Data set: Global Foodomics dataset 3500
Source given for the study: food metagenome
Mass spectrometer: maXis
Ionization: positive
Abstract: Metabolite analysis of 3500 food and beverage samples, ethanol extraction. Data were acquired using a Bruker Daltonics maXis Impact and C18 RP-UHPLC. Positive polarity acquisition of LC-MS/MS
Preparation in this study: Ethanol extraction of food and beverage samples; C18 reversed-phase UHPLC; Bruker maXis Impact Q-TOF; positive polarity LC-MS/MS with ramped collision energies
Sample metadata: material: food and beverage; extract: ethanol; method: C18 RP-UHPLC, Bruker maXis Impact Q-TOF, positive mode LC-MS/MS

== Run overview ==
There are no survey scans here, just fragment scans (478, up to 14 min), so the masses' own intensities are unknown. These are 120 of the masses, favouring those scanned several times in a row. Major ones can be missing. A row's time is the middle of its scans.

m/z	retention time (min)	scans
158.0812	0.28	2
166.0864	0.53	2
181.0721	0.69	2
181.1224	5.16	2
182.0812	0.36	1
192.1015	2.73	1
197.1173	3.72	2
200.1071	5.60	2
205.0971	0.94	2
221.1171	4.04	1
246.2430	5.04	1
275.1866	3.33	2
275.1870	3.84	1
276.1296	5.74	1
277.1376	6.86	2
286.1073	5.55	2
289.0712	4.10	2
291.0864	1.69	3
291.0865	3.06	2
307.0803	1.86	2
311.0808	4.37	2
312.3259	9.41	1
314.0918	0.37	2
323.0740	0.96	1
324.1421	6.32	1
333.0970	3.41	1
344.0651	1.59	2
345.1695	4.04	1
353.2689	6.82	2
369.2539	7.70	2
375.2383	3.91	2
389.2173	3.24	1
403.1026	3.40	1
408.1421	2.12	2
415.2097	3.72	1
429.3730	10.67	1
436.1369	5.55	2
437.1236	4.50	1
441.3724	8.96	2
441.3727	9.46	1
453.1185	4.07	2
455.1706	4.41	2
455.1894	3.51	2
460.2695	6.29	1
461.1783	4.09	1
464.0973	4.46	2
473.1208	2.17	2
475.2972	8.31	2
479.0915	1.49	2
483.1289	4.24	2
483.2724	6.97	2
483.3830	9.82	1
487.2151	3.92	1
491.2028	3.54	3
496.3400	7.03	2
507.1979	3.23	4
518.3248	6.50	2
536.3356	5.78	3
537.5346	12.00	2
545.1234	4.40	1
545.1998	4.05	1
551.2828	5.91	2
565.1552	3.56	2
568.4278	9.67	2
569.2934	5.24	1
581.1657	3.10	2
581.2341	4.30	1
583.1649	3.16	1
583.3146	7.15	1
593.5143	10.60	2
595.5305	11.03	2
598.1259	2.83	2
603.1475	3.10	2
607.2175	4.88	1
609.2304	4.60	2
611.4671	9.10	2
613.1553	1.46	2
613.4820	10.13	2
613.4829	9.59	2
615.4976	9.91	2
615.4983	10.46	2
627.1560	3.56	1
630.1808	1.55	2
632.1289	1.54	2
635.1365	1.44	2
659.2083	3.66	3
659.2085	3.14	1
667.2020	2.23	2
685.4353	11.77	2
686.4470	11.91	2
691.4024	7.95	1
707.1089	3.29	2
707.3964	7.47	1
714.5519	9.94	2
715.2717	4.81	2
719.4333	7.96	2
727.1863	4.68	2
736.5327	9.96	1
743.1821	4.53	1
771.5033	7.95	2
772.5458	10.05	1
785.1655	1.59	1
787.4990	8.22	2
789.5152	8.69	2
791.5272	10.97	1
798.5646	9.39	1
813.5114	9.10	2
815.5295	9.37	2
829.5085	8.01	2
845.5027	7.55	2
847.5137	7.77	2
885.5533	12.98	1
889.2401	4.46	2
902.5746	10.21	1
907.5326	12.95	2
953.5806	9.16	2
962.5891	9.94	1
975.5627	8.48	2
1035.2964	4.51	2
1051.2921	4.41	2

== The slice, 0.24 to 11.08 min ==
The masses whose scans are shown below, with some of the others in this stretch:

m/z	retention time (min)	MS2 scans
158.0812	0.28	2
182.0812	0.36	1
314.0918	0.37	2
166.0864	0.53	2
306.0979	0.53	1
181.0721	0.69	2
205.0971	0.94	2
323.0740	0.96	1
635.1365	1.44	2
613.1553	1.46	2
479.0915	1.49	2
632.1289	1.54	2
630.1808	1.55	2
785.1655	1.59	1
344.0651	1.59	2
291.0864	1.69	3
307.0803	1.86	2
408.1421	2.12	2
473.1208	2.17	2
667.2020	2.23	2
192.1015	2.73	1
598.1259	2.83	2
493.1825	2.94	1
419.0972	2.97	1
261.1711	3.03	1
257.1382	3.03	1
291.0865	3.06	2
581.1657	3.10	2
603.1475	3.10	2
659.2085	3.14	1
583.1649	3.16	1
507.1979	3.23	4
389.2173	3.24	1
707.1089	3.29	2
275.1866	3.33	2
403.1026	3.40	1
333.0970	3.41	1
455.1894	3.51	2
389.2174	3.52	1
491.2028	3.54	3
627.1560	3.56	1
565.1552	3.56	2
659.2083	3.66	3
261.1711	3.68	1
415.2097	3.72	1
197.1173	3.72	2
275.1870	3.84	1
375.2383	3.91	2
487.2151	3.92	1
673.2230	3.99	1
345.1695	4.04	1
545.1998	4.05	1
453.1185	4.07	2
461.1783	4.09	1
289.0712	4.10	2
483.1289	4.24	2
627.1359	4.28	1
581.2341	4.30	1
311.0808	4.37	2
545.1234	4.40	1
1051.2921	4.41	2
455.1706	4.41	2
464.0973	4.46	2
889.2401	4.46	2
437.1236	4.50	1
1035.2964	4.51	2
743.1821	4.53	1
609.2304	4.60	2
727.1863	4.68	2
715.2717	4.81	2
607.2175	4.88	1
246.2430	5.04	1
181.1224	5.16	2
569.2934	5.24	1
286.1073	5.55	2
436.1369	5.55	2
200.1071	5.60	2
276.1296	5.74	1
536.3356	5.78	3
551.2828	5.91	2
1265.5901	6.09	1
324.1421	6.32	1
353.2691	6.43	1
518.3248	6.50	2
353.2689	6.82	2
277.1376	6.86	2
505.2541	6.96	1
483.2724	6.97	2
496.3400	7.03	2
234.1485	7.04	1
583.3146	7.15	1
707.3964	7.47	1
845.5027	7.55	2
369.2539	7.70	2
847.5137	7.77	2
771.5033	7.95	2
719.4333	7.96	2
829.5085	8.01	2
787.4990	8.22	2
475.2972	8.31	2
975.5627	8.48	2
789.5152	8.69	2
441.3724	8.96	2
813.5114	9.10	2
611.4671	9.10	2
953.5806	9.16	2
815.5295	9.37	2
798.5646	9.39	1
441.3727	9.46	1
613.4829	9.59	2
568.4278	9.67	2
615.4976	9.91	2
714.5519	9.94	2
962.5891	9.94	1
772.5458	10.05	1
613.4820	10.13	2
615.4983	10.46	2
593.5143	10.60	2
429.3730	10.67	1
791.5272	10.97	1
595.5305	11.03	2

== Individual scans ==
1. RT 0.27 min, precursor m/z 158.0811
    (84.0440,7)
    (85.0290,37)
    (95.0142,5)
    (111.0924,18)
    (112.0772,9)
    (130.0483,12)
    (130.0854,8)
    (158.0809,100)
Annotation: The ion is C7H12NO3+.
Annotated peaks:
  84.0440 C4H6NO+
  85.0290 C4H5O2+
  130.0854 C6H12NO2+
  158.0809 C7H12NO3+ precursor

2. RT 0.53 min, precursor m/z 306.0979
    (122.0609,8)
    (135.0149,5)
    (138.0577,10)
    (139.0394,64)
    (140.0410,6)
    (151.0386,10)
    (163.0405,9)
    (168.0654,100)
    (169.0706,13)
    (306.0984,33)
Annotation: Ion C15H16NO6+, likely [M+H]+ of C15H15NO6; structure open.
Candidates for C15H15NO6 [M+H]+, with the chance of each:
  15% Nc1c(O)cc(C2Oc3cc(O)cc(O)c3CC2O)cc1O
  4% Nc1cc(C2Oc3cc(O)cc(O)c3CC2O)cc(O)c1O (in silico)
  81% none of these
Annotated peaks:
  122.0609 C7H8NO+
  139.0394 C7H7O3+
  151.0386 C8H7O3+
  168.0654 C8H10NO3+
  306.0984 C15H16NO6+ precursor

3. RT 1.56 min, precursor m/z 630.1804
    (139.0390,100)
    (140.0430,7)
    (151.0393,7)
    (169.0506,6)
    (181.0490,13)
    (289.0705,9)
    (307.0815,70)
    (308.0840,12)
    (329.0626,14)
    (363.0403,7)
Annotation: The ion is C30H32NO14+. Likely class: Flavonoids.
Annotated peaks:
  139.0390 C7H7O3+
  151.0393 C8H7O3+
  169.0506 C8H9O4+
  181.0490 C9H9O4+
  289.0705 C15H13O6+
  307.0815 C15H15O7+

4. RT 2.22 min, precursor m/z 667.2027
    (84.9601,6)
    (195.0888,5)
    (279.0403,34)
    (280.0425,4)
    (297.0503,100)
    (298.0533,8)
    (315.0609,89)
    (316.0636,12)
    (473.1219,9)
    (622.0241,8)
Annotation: Candidate ion formulas, none certain: C32H37ClN2NaO10+ 0.12.

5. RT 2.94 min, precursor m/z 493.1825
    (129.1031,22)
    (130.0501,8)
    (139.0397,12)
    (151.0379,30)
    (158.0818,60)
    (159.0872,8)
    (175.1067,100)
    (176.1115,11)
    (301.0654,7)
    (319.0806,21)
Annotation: Fragments with one fitting formula: 158.0818 C7H12NO3+, 139.0397 C7H7O3+, 130.0501 C5H8NO3+.

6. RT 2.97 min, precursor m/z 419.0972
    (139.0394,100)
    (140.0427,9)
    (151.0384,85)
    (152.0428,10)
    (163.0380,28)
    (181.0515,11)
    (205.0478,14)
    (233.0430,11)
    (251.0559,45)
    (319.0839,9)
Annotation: The ion is C20H19O10+. Likely class: Flavonoids.
Annotated peaks:
  139.0394 C7H7O3+
  151.0384 C8H7O3+
  251.0559 C12H11O6+

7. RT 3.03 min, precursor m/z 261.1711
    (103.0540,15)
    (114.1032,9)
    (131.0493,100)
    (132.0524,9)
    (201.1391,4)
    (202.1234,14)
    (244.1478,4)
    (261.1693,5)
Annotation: Ion C14H21N4O+, likely [M+H]+ of C14H20N4O; structure open. Likely class: Cinnamic acids and derivatives.
Candidates for C14H20N4O [M+H]+, with the chance of each:
  23% N-[4-(diaminomethylideneamino)butyl]-3-phenylprop-2-enamide, N=C(N)NCCCCNC(=O)C=Cc1ccccc1 (in silico)
  77% none of these
Annotated peaks:
  103.0540 C8H7+
  114.1032 C5H12N3+
  131.0493 C9H7O+
  201.1391 C13H17N2+
  202.1234 C13H16NO+
  261.1693 C14H21N4O+ precursor

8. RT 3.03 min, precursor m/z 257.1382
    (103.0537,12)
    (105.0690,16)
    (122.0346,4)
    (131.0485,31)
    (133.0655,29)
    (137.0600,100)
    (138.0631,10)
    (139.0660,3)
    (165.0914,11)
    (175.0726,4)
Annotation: Ion C13H21O5+, likely [M+H]+ of C13H20O5; structure open.
Candidates for C13H20O5 [M+H]+, with the chance of each:
  38% 2-[4-(3-Hydroxypropyl)-2-methoxyphenoxy]-1,3-propanediol, COc1cc(CCCO)ccc1OC(CO)CO
  7% COc1cc(CCC(O)CC(O)CO)ccc1O (in silico)
  3% 6-(3-hydroxy-4-methoxyphenyl)hexane-1,2,4-triol, COc1ccc(CCC(O)CC(O)CO)cc1O
  52% none of these
Annotated peaks:
  103.0537 C8H7+
  105.0690 C8H9+
  131.0485 C9H7O+
  133.0655 C9H9O+
  137.0600 C8H9O2+
  165.0914 C10H13O2+

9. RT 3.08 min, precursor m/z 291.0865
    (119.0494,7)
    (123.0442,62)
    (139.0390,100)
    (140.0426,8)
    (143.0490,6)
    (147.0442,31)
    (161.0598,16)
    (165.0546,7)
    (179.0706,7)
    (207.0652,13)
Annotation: [M+H]+, C15H14O6, c12cc(O)cc(O)c1CC(O)C(c1ccc(O)c(O)c1)O2, epicatechin [level 2] The spectrum does not separate it from 3`,4,4`,5,7-Pentahydroxyflavan (Oc1cc(O)c2c(c1)OC(c1ccc(O)c(O)c1)CC2O). Belongs to Phenylpropanoids and polyketides > Flavonoids.
Annotated peaks:
  119.0494 C8H7O+
  123.0442 C7H7O2+
  139.0390 C7H7O3+
  143.0490 C10H7O+
  147.0442 C9H7O2+
  161.0598 C10H9O2+
  165.0546 C9H9O3+
  179.0706 C10H11O3+
  207.0652 C11H11O4+

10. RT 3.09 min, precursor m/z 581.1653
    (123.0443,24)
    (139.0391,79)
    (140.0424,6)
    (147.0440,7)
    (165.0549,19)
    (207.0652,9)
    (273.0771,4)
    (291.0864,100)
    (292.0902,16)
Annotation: Elutes with scan 9, and together they fit one molecule, C15H14O6, as [M+H]+ there and [2M+H]+ here. That would make the ion C30H29O12+.
Annotated peaks:
  123.0443 C7H7O2+
  139.0391 C7H7O3+
  147.0440 C9H7O2+
  165.0549 C9H9O3+
  207.0652 C11H11O4+
  291.0864 C15H15O6+

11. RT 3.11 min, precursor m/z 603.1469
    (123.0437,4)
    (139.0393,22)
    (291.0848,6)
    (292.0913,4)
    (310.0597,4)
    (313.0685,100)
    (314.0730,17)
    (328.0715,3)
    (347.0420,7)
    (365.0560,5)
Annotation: Elutes with scan 9, and together they fit one molecule, C15H14O6, as [M+H]+ there and [2M+Na]+ here. So this ion is probably C30H28NaO12+.
Annotated peaks:
  139.0393 C7H7O3+
  291.0848 C13H16NaO6+
  313.0685 C15H14NaO6+

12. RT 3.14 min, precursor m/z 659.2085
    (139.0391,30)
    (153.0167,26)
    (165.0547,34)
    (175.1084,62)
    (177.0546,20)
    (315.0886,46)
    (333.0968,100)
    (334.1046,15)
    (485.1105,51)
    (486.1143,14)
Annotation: Tentative composition C31H35N2O14+.
Annotated peaks:
  139.0391 C7H7O3+
  165.0547 C9H9O3+
  175.1084 C7H15N2O3+
  177.0546 C10H9O3+
  315.0886 C20H13NO3+•
  333.0968 C17H17O7+
  334.1046 C17H18O7+•

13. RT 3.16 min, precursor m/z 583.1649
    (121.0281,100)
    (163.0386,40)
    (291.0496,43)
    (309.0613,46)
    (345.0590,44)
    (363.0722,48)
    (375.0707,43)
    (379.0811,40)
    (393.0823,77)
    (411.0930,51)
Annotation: Ion C26H31O15+, likely [M+H]+ of C26H30O15; structure open.
Candidates for C26H30O15 [M+H]+, with the chance of each:
  12% O=C(CC(=O)c1c(O)c(C2OCC(O)C(O)C2O)c(O)c(C2OC(CO)C(O)C(O)C2O)c1O)c1ccc(O)cc1
  88% none of these
Annotated peaks:
  121.0281 C7H5O2+
  163.0386 C9H7O3+
  291.0496 C14H11O7+
  309.0613 C14H13O8+
  363.0722 C17H15O9+
  375.0707 C18H15O9+
  393.0823 C18H17O10+
  411.0930 C18H19O11+

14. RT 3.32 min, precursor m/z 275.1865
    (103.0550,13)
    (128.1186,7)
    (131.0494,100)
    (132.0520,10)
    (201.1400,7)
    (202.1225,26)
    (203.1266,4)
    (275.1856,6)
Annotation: Ion C15H23N4O+, likely [M+H]+ of C15H22N4O; structure open. Likely class: Cinnamic acids and derivatives.
Candidates for C15H22N4O [M+H]+, with the chance of each:
  18% CNC(=N)NCCCCNC(=O)C=Cc1ccccc1 (in silico)
  82% none of these
Annotated peaks:
  103.0550 C8H7+
  128.1186 C6H14N3+
  131.0494 C9H7O+
  202.1225 C13H16NO+
  275.1856 C15H23N4O+ precursor

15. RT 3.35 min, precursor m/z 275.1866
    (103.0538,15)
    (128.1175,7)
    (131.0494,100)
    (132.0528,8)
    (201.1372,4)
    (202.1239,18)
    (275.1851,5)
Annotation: Ion C15H23N4O+, likely [M+H]+ of C15H22N4O; structure open. Likely class: Cinnamic acids and derivatives.
Candidates for C15H22N4O [M+H]+, with the chance of each:
  18% CNC(=N)NCCCCNC(=O)C=Cc1ccccc1 (in silico)
  82% none of these
Annotated peaks:
  103.0538 C8H7+
  128.1175 C6H14N3+
  131.0494 C9H7O+
  275.1851 C15H23N4O+ precursor

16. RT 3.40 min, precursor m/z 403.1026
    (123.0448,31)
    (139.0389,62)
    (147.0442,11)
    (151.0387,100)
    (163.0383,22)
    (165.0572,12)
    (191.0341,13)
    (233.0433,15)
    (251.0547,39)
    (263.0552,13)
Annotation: Ion C20H19O9+, likely [M+H]+ of C20H18O9; structure open.
Candidates for C20H18O9 [M+H]+, with the chance of each:
  15% O=C1COC(Cc2c(O)cc(O)c3c2OC(c2ccc(O)c(O)c2)C(O)C3)=C1O
  10% O=C1COC(Cc2c(O)cc3c(c2O)CC(O)C(c2ccc(O)c(O)c2)O3)=C1O
  75% none of these
Annotated peaks:
  123.0448 C7H7O2+
  139.0389 C7H7O3+
  147.0442 C9H7O2+
  151.0387 C8H7O3+
  163.0383 C9H7O3+
  191.0341 C10H7O4+
  251.0547 C12H11O6+
  263.0552 C13H11O6+

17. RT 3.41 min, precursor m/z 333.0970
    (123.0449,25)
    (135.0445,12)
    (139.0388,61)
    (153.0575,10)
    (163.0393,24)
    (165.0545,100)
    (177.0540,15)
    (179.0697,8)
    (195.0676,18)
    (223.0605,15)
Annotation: Ion C17H17O7+, likely [M+H]+ of C17H16O7; structure open.
Annotated peaks:
  123.0449 C7H7O2+
  135.0445 C8H7O2+
  139.0388 C7H7O3+
  163.0393 C9H7O3+
  165.0545 C9H9O3+
  177.0540 C10H9O3+
  179.0697 C10H11O3+
  223.0605 C11H11O5+

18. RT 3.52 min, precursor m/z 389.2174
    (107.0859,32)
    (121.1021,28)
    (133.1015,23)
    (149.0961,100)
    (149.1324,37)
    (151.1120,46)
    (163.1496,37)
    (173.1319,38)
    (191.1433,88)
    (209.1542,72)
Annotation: Ion C19H33O8+, likely [M+H]+ of C19H32O8; structure open. Likely class: Fatty Acyls.
Annotated peaks:
  107.0859 C8H11+
  121.1021 C9H13+
  133.1015 C10H13+
  149.0961 C10H13O+
  149.1324 C11H17+
  151.1120 C10H15O+
  173.1319 C13H17+
  191.1433 C13H19O+
  209.1542 C13H21O2+

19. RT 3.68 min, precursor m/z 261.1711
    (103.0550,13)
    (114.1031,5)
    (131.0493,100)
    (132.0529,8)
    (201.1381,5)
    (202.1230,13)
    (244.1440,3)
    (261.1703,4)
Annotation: Ion C14H21N4O+, likely [M+H]+ of C14H20N4O; structure open. Likely class: Cinnamic acids and derivatives.
Candidates for C14H20N4O [M+H]+, with the chance of each:
  23% N-[4-(diaminomethylideneamino)butyl]-3-phenylprop-2-enamide, N=C(N)NCCCCNC(=O)C=Cc1ccccc1 (in silico)
  77% none of these
Annotated peaks:
  103.0550 C8H7+
  114.1031 C5H12N3+
  131.0493 C9H7O+
  201.1381 C13H17N2+
  202.1230 C13H16NO+
  261.1703 C14H21N4O+ precursor

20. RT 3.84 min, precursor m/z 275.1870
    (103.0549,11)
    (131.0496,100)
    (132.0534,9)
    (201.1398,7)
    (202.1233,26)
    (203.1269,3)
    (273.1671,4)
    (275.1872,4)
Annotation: Ion C15H23N4O+, likely [M+H]+ of C15H22N4O; structure open. Likely class: Cinnamic acids and derivatives.
Candidates for C15H22N4O [M+H]+, with the chance of each:
  19% CNC(=N)NCCCCNC(=O)C=Cc1ccccc1 (in silico)
  81% none of these
Annotated peaks:
  103.0549 C8H7+
  131.0496 C9H7O+
  202.1233 C13H16NO+
  275.1872 C15H23N4O+ precursor

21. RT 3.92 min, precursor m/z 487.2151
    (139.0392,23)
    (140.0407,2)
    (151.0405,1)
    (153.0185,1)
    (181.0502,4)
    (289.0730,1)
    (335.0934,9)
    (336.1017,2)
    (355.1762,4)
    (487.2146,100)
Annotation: Ion C21H36NaO11+, likely [M+Na]+ of C21H36O11; structure open.
Annotated peaks:
  139.0392 C7H7O3+
  153.0185 C7H5O4+
  181.0502 C9H9O4+
  355.1762 C18H27O7+
  487.2146 C21H36NaO11+ precursor

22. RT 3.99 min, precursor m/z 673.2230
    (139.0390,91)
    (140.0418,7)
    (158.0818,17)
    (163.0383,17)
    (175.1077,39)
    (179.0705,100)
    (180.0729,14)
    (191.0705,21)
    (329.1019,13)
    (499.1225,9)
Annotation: Fragments with one fitting formula: 158.0818 C7H12NO3+, 139.0390 C7H7O3+.

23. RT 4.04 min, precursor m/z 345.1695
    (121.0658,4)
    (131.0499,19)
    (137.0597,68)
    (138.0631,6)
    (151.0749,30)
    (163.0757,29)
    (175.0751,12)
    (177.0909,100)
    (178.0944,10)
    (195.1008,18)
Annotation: Ion C20H25O5+, likely [M+H]+ of C20H24O5; structure open.
Annotated peaks:
  121.0658 C8H9O+
  131.0499 C9H7O+
  137.0597 C8H9O2+
  151.0749 C9H11O2+
  163.0757 C10H11O2+
  175.0751 C11H11O2+
  177.0909 C11H13O2+
  195.1008 C11H15O3+

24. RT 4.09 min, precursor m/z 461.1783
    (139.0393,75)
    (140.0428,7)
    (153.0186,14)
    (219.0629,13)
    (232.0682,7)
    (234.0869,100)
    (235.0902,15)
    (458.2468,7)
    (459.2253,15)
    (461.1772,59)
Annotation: Tentative composition C22H30NaO9+.
Candidates for C22H30O9 [M+Na]+, with the chance of each:
  13% COc1cc(C(O)C(CO)Oc2c(OC)cc(CCCO)cc2OC)cc(OC)c1O
  3% COc1cc(O)cc(C(OC)C(CO)Oc2c(OC)cc(CC(O)CO)cc2OC)c1
  84% none of these
Annotated peaks:
  139.0393 C7H7O3+
  153.0186 C7H5O4+
  219.0629 C10H12NaO4+
  234.0869 C11H15NaO4+•
  461.1772 C22H30NaO9+ precursor

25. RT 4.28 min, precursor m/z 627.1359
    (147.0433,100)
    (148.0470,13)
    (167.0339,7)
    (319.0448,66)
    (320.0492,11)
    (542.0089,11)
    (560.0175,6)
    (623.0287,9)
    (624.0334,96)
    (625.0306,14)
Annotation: Ion C30H27O15+, likely [M+H]+ of C30H26O15; structure open.
Candidates for C30H26O15 [M+H]+, with the chance of each:
  6% O=C(C=Cc1ccc(O)cc1)OCC1OC(Oc2cc3oc(-c4ccc(O)c(O)c4)c(O)c(=O)c3c(O)c2O)C(O)C(O)C1O
  4% O=C(C=Cc1ccc(O)cc1)OCC1OC(Oc2cc(-c3oc4cc(O)cc(O)c4c(=O)c3O)cc(O)c2O)C(O)C(O)C1O
  90% none of these
Annotated peaks:
  147.0433 C9H7O2+
  167.0339 C8H7O4+
  319.0448 C15H11O8+

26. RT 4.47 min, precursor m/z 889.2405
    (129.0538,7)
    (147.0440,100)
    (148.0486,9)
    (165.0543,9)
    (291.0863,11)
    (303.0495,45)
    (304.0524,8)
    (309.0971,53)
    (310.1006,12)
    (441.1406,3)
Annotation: camelliquercetiside C, C41H44O22, [M+H]+, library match (level 2). SMILES c1(=O)c(OC2OC(COC3OC(C)C(O)C(O)C3O)C(O)C(OC3OCC(O)C(O)C3O)C2OC(=O)C=Cc2ccc(O)cc2)c(-c2ccc(O)c(O)c2)oc2cc(O)cc(O)c12 Stereochemistry is not determined. Belongs to Phenylpropanoids and polyketides / Flavonoids.
Annotated peaks:
  129.0538 C6H9O3+
  147.0440 C9H7O2+
  165.0543 C9H9O3+
  291.0863 C15H15O6+
  303.0495 C15H11O7+
  309.0971 C15H17O7+
  441.1406 C20H25O11+

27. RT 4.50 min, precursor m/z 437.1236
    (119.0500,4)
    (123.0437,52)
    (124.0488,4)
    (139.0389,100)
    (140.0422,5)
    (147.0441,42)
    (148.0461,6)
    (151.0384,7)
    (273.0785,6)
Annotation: Ion C24H21O8+, likely [M+H]+ of C24H20O8; structure open. Likely class: Flavonoids.
Candidates for C24H20O8 [M+H]+, with the chance of each:
  20% O=C(C=Cc1ccc(O)cc1)OC1Cc2c(O)cc(O)cc2OC1c1ccc(O)c(O)c1 (in silico)
  80% none of these
Annotated peaks:
  119.0500 C8H7O+
  123.0437 C7H7O2+
  139.0389 C7H7O3+
  147.0441 C9H7O2+
  151.0384 C8H7O3+

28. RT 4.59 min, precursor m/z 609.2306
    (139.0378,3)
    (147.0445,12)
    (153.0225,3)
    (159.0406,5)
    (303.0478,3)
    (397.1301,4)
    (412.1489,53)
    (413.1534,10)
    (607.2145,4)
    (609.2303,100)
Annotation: Ion C31H38NaO11+, likely [M+Na]+ of C31H38O11; structure open.
Candidates for C31H38O11 [M+Na]+, with the chance of each:
  11% COc1cc(C(O)C(CO)Oc2c(OC)cc(C3Oc4c(OC)cc(CCCO)cc4C3CO)cc2OC)ccc1O
  6% COc1cc(CC2COC(c3cc(OC)c(OC(CO)C(O)c4ccc(O)c(OC)c4)c(OC)c3)C2CO)ccc1O
  3% COc1ccc(C(O)C(CO)Oc2c(OC)cc(C3Oc4c(OC)cc(CCCO)cc4C3CO)cc2OC)cc1O
  80% none of these
Annotated peaks:
  147.0445 C9H7O2+
  303.0478 C13H12NaO7+
  397.1301 C22H21O7+
  412.1489 C21H25NaO7+•
  609.2303 C31H38NaO11+ precursor

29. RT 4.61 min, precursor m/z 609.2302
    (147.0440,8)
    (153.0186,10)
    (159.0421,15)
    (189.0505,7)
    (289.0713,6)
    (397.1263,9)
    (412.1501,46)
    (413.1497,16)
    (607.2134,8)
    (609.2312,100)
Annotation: Ion C31H38NaO11+, likely [M+Na]+ of C31H38O11; structure open.
Candidates for C31H38O11 [M+Na]+, with the chance of each:
  10% COc1cc(C(O)C(CO)Oc2c(OC)cc(C3Oc4c(OC)cc(CCCO)cc4C3CO)cc2OC)ccc1O
  6% COc1cc(CC2COC(c3cc(OC)c(OC(CO)C(O)c4ccc(O)c(OC)c4)c(OC)c3)C2CO)ccc1O
  3% COc1ccc(C(O)C(CO)Oc2c(OC)cc(C3Oc4c(OC)cc(CCCO)cc4C3CO)cc2OC)cc1O
  81% none of these
Annotated peaks:
  147.0440 C9H7O2+
  153.0186 C7H5O4+
  159.0421 C8H8NaO2+
  289.0713 C15H13O6+
  397.1263 C20H22NaO7+
  412.1501 C21H25NaO7+•
  609.2312 C31H38NaO11+ precursor

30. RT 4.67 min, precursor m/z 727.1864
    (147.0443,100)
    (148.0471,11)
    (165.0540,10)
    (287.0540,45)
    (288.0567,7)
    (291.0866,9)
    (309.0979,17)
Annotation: The ion is C35H35O17+. Likely class: Flavonoids.
Annotated peaks:
  147.0443 C9H7O2+
  165.0540 C9H9O3+
  287.0540 C15H11O6+
  291.0866 C15H15O6+
  309.0979 C15H17O7+

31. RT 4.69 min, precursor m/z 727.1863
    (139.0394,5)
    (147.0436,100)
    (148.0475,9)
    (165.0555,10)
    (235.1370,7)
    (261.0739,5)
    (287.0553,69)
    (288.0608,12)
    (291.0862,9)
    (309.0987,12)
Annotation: The ion is C35H35O17+. Likely class: Flavonoids.
Annotated peaks:
  139.0394 C7H7O3+
  147.0436 C9H7O2+
  165.0555 C9H9O3+
  287.0553 C15H11O6+
  291.0862 C15H15O6+

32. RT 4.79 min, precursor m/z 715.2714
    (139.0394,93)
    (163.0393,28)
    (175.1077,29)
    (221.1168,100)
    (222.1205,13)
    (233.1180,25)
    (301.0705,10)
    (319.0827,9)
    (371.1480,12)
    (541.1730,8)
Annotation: Fragments with one fitting formula: 139.0394 C7H7O3+.

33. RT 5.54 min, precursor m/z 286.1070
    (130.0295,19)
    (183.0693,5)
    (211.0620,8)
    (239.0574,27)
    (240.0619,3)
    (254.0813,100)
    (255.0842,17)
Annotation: Ion C16H16NO4+, likely [M+H]+ of C16H15NO4; structure open.
Candidates for C16H15NO4 [M+H]+, with the chance of each:
  21% COC(=O)c1ccccc1N=Cc1ccc(O)c(OC)c1
  79% none of these
Annotated peaks:
  239.0574 C14H9NO3+•
  254.0813 C15H12NO3+

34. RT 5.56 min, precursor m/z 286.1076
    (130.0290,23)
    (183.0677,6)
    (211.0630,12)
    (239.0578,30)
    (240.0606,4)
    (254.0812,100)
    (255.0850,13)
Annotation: The ion is C16H16NO4+.
Annotated peaks:
  211.0630 C13H9NO2+•
  239.0578 C14H9NO3+•
  254.0812 C15H12NO3+

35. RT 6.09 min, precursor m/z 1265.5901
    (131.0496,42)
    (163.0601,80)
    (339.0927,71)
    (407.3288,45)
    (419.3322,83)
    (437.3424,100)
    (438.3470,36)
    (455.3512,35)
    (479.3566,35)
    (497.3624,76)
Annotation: [M+H]+ of C63H92O26; a weak lead is CC(=O)OC1C(OC(=O)C=Cc2ccccc2)C(C)(C)CC2C3=CCC4C5(C)CCC(OC6OC(C(=O)O)C(O)C(OC7OCC(O)C(O)C7OC7OCC(O)C(O)C7O)C6OC6OC(CO)C(O)C(O)C6O)C(C)(C)C5CCC4(C)C3(C)CC(O)C21CO or something close to it. Likely class: Prenol lipids.
Annotated peaks:
  131.0496 C9H7O+
  163.0601 C6H11O5+
  339.0927 C12H19O11+
  419.3322 C30H43O+
  437.3424 C30H45O2+
  455.3512 C30H47O3+
  479.3566 C25H51O8+
  497.3624 C32H49O4+

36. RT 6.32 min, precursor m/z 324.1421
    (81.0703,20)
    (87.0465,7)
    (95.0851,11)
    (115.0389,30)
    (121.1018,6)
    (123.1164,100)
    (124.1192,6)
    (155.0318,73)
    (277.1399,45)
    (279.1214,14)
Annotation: Ion C14H23NNaO6+, likely [M+Na]+ of C14H23NO6; structure open. Likely class: Fatty Acyls.
Annotated peaks:
  81.0703 C6H9+
  95.0851 C7H11+
  115.0389 C5H7O3+
  121.1018 C9H13+
  123.1164 C9H15+
  155.0318 C5H8NaO4+
  279.1214 C13H20NaO5+

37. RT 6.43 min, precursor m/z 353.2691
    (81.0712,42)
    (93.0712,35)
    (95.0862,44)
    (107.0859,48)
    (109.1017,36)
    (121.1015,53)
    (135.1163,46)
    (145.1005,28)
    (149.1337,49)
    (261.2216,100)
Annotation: The ion is C21H37O4+.
Annotated peaks:
  95.0862 C7H11+
  107.0859 C8H11+
  109.1017 C8H13+
  121.1015 C9H13+
  135.1163 C10H15+
  145.1005 C11H13+
  261.2216 C18H29O+

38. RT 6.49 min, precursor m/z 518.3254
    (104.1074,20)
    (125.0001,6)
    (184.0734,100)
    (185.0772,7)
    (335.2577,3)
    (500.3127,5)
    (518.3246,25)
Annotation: Lipid: LPC 18:3 (C26H48NO7P, [M+H]+).
Annotated peaks:
  104.1074 C5H14NO+
  125.0001 C2H6O4P+
  184.0734 C5H15NO4P+
  500.3127 C26H47NO6P+
  518.3246 C26H49NO7P+ precursor

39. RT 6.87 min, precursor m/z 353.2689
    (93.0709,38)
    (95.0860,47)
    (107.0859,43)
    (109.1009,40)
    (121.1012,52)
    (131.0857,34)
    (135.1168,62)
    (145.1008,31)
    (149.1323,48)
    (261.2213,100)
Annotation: Ion C21H37O4+, likely [M+H]+ of C21H36O4; structure open.
Annotated peaks:
  93.0709 C7H9+
  95.0860 C7H11+
  107.0859 C8H11+
  109.1009 C8H13+
  121.1012 C9H13+
  131.0857 C10H11+
  135.1168 C10H15+
  145.1008 C11H13+
  149.1323 C11H17+
  261.2213 C18H29O+

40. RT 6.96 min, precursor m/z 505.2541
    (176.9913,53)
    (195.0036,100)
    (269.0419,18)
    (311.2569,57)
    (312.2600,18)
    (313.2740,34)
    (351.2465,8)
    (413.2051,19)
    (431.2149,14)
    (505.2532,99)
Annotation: Lipid LPG 16:1 (C22H43O9P, [M+Na]+); chains and positions are not fixed.
Annotated peaks:
  195.0036 C3H9NaO6P+
  311.2569 C17H36NaO3+
  313.2740 C19H37O3+
  413.2051 C19H35NaO6P+
  505.2532 C22H43NaO9P+ precursor

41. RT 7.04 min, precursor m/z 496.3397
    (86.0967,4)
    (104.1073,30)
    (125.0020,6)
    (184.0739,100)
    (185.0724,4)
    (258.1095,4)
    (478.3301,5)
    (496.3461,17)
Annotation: [M+H]+ of LPC 16:0, C24H50NO7P (rule-based lipid annotation). Branching and the place of the chain on the backbone are not determined.
Annotated peaks:
  86.0967 C5H12N+
  104.1073 C5H14NO+
  184.0739 C5H15NO4P+
  478.3301 C24H49NO6P+

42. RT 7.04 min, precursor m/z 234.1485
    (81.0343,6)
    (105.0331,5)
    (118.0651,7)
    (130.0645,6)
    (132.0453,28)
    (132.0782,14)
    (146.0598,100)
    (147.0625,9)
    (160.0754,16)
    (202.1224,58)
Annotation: The ion is C14H20NO2+.
Annotated peaks:
  81.0343 C5H5O+
  105.0331 C7H5O+
  118.0651 C8H8N+
  130.0645 C9H8N+
  132.0453 C8H6NO+
  146.0598 C9H8NO+
  160.0754 C10H10NO+
  202.1224 C13H16NO+

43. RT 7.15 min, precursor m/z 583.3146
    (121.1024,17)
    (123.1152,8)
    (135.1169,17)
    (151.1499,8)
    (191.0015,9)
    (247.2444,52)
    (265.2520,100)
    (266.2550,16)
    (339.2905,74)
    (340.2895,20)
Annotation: Ion C27H51O11S+, likely [M+H]+ of C27H50O11S; structure open. Likely class: Glycerolipids.
Annotated peaks:
  135.1169 C10H15+
  191.0015 C6H7O5S+
  265.2520 C18H33O+
  339.2905 C21H39O3+

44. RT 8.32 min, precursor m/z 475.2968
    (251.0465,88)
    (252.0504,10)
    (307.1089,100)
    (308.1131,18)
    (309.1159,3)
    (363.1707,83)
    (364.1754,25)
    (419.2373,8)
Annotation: Ion C28H44O4P+, likely [M+H]+ of C28H43O4P; structure open. Likely class: Organic phosphoric acids and derivatives.
Annotated peaks:
  251.0465 C12H12O4P+
  307.1089 C16H20O4P+
  363.1707 C20H28O4P+

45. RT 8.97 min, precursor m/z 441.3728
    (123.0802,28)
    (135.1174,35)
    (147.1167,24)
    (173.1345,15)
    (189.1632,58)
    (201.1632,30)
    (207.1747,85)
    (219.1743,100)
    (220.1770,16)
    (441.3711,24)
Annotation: The ion is C30H49O2+.
Annotated peaks:
  123.0802 C8H11O+
  135.1174 C10H15+
  147.1167 C11H15+
  189.1632 C14H21+
  201.1632 C15H21+
  207.1747 C14H23O+
  219.1743 C15H23O+
  441.3711 C30H49O2+ precursor

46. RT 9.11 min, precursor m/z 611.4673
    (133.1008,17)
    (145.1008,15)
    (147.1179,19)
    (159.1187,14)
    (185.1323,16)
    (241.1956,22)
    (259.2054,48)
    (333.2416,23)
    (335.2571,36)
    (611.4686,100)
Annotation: The ion is C39H63O5+.
Annotated peaks:
  133.1008 C10H13+
  145.1008 C11H13+
  147.1179 C11H15+
  185.1323 C14H17+
  241.1956 C18H25+
  259.2054 C18H27O+
  333.2416 C21H33O3+
  335.2571 C21H35O3+
  611.4686 C39H63O5+ precursor

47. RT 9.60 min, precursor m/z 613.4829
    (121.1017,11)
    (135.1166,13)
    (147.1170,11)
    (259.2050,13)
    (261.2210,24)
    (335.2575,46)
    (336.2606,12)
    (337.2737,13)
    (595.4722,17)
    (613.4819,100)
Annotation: The ion is C39H65O5+. Likely class: Glycerolipids.
Annotated peaks:
  121.1017 C9H13+
  135.1166 C10H15+
  147.1170 C11H15+
  259.2050 C18H27O+
  261.2210 C18H29O+
  335.2575 C21H35O3+
  337.2737 C21H37O3+
  595.4722 C39H63O4+
  613.4819 C39H65O5+ precursor

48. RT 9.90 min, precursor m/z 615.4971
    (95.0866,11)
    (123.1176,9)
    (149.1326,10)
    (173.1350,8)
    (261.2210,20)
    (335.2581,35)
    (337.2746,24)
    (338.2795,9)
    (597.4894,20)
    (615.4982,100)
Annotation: Tentative composition C39H67O5+.
Annotated peaks:
  123.1176 C9H15+
  149.1326 C11H17+
  261.2210 C18H29O+
  335.2581 C21H35O3+
  337.2746 C21H37O3+
  597.4894 C39H65O4+
  615.4982 C39H67O5+ precursor

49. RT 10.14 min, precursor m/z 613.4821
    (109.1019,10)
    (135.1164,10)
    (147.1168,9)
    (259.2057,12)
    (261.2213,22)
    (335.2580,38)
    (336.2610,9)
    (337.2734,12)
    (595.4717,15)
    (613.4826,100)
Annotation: The ion is C39H65O5+. Likely class: Glycerolipids.
Annotated peaks:
  109.1019 C8H13+
  135.1164 C10H15+
  147.1168 C11H15+
  259.2057 C18H27O+
  261.2213 C18H29O+
  335.2580 C21H35O3+
  337.2734 C21H37O3+
  595.4717 C39H63O4+
  613.4826 C39H65O5+ precursor

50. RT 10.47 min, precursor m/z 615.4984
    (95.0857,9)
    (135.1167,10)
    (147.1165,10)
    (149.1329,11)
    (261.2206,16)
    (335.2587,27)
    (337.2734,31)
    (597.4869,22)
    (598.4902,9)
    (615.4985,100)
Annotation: The ion is C39H67O5+. Likely class: Glycerolipids.
Annotated peaks:
  95.0857 C7H11+
  135.1167 C10H15+
  147.1165 C11H15+
  149.1329 C11H17+
  261.2206 C18H29O+
  335.2587 C21H35O3+
  337.2734 C21H37O3+
  597.4869 C39H65O4+
  615.4985 C39H67O5+ precursor

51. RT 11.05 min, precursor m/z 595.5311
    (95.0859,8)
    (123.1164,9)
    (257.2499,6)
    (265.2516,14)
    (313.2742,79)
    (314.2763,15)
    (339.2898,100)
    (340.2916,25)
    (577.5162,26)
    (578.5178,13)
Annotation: Tentative composition C37H71O5+.
Annotated peaks:
  95.0859 C7H11+
  123.1164 C9H15+
  265.2516 C18H33O+
  313.2742 C19H37O3+
  339.2898 C21H39O3+

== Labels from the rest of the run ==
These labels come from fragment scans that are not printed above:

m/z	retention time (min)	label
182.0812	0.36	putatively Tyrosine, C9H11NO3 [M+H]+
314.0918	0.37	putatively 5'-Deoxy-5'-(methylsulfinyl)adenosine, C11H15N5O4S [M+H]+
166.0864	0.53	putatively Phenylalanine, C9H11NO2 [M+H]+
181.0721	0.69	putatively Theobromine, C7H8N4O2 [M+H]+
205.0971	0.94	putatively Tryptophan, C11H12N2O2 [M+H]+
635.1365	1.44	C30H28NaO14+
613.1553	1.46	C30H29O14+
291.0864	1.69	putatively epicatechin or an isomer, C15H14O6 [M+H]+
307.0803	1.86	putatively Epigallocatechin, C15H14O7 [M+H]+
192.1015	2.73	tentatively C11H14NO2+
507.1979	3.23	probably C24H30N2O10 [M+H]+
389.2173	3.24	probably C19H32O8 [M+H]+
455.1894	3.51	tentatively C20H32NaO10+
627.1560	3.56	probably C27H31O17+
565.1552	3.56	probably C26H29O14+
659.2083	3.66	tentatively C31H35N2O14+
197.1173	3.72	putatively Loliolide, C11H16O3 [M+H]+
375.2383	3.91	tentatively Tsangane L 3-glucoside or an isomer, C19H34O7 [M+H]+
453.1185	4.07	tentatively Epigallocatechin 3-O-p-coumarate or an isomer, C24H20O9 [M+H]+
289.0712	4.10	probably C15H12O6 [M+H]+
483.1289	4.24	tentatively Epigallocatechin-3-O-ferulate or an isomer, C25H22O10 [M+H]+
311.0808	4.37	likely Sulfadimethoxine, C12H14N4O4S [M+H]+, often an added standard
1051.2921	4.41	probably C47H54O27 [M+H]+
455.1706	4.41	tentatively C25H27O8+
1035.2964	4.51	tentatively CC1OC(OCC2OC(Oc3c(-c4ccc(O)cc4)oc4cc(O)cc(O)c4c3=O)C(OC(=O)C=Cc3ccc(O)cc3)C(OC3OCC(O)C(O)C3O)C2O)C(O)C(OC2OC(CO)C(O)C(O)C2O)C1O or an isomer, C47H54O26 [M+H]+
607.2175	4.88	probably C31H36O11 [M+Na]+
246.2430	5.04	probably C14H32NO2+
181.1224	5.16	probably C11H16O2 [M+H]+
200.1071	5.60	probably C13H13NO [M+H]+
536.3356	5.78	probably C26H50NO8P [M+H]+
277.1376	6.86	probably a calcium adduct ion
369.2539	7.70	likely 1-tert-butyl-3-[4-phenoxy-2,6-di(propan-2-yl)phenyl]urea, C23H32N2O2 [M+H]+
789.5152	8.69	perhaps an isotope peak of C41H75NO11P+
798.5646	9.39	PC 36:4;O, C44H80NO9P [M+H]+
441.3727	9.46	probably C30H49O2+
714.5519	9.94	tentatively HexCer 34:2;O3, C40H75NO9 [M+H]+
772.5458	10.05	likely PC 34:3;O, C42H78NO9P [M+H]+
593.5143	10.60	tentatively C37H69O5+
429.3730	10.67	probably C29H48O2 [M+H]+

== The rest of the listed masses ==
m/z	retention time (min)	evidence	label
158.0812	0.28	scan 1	C7H12NO3+
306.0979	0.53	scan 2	probably C15H15NO6 [M+H]+
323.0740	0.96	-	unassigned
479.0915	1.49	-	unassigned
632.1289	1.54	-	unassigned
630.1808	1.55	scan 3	C30H32NO14+
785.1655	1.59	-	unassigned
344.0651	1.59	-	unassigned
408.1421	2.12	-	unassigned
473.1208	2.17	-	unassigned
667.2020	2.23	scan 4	unassigned
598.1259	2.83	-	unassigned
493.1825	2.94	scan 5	unassigned
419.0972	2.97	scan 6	C20H19O10+
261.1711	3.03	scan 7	probably C14H20N4O [M+H]+
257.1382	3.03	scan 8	probably C13H20O5 [M+H]+
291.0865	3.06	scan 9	putatively epicatechin or an isomer, C15H14O6 [M+H]+
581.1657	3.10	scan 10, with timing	probably [2M+H]+ of the molecule that gives 291.0865 (putatively epicatechin or an isomer)
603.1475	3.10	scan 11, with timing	probably [2M+Na]+ of the molecule that gives 291.0865 (putatively epicatechin or an isomer)
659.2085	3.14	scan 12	tentatively C31H35N2O14+
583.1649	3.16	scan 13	probably C26H30O15 [M+H]+
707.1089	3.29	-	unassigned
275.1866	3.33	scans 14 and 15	probably C15H22N4O [M+H]+
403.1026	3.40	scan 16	probably C20H18O9 [M+H]+
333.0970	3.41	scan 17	probably C17H16O7 [M+H]+
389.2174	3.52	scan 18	probably C19H32O8 [M+H]+
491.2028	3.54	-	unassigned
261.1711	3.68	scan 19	probably C14H20N4O [M+H]+
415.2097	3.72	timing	probably [2M+Na]+ of the molecule that gives 197.1173 (putatively Loliolide)
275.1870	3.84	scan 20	probably C15H22N4O [M+H]+
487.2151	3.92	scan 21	probably C21H36O11 [M+Na]+
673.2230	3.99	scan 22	unassigned
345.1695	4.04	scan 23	probably C20H24O5 [M+H]+
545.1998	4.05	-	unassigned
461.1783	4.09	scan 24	tentatively C22H30NaO9+
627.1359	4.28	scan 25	probably C30H26O15 [M+H]+
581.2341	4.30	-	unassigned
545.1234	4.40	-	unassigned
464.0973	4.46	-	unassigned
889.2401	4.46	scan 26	putatively camelliquercetiside C or an isomer, C41H44O22 [M+H]+
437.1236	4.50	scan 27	probably C24H20O8 [M+H]+
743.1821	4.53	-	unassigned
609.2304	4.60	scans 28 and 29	probably C31H38O11 [M+Na]+
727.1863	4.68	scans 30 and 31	C35H35O17+
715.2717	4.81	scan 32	unassigned
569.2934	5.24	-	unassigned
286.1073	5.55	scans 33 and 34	probably C16H15NO4 [M+H]+
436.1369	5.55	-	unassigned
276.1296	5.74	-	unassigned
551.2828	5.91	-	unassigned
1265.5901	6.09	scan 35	tentatively CC(=O)OC1C(OC(=O)C=Cc2ccccc2)C(C)(C)CC2C3=CCC4C5(C)CCC(OC6OC(C(=O)O)C(O)C(OC7OCC(O)C(O)C7OC7OCC(O)C(O)C7O)C6OC6OC(CO)C(O)C(O)C6O)C(C)(C)C5CCC4(C)C3(C)CC(O)C21CO or an isomer, C63H92O26 [M+H]+
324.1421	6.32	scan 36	probably C14H23NO6 [M+Na]+
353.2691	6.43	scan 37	C21H37O4+
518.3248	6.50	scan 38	LPC 18:3, C26H48NO7P [M+H]+
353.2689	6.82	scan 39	probably C21H36O4 [M+H]+
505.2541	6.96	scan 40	LPG 16:1, C22H43O9P [M+Na]+
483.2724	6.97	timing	probably [M+H]+ of the molecule that gives 505.2541 (LPG 16:1)
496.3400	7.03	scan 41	LPC 16:0, C24H50NO7P [M+H]+
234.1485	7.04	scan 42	C14H20NO2+
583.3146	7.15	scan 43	probably C27H50O11S [M+H]+
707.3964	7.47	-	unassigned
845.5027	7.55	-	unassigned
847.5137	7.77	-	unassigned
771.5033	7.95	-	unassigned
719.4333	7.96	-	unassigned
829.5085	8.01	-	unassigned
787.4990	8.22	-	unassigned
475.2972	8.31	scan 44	probably C28H43O4P [M+H]+
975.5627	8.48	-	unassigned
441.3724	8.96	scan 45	C30H49O2+
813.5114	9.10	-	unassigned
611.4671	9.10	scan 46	C39H63O5+
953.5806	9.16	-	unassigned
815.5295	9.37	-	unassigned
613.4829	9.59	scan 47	C39H65O5+
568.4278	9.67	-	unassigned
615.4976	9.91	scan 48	tentatively C39H67O5+
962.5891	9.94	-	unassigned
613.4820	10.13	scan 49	C39H65O5+
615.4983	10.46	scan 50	C39H67O5+
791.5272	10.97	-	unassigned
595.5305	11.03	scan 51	tentatively C37H71O5+

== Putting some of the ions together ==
- At 3.06 min, 3 masses probably come from one molecule, putatively epicatechin or an isomer (C15H14O6): 291.0865 [M+H]+, 581.1657 [2M+H]+ and 603.1475 [2M+Na]+.
- At 3.72 min, 2 masses probably come from one molecule, putatively Loliolide (C11H16O3): 197.1173 [M+H]+ and 415.2097 [2M+Na]+.
- At 6.96 min, 2 masses probably come from one molecule, LPG 16:1 (C22H43O9P): 505.2541 [M+Na]+ and 483.2724 [M+H]+.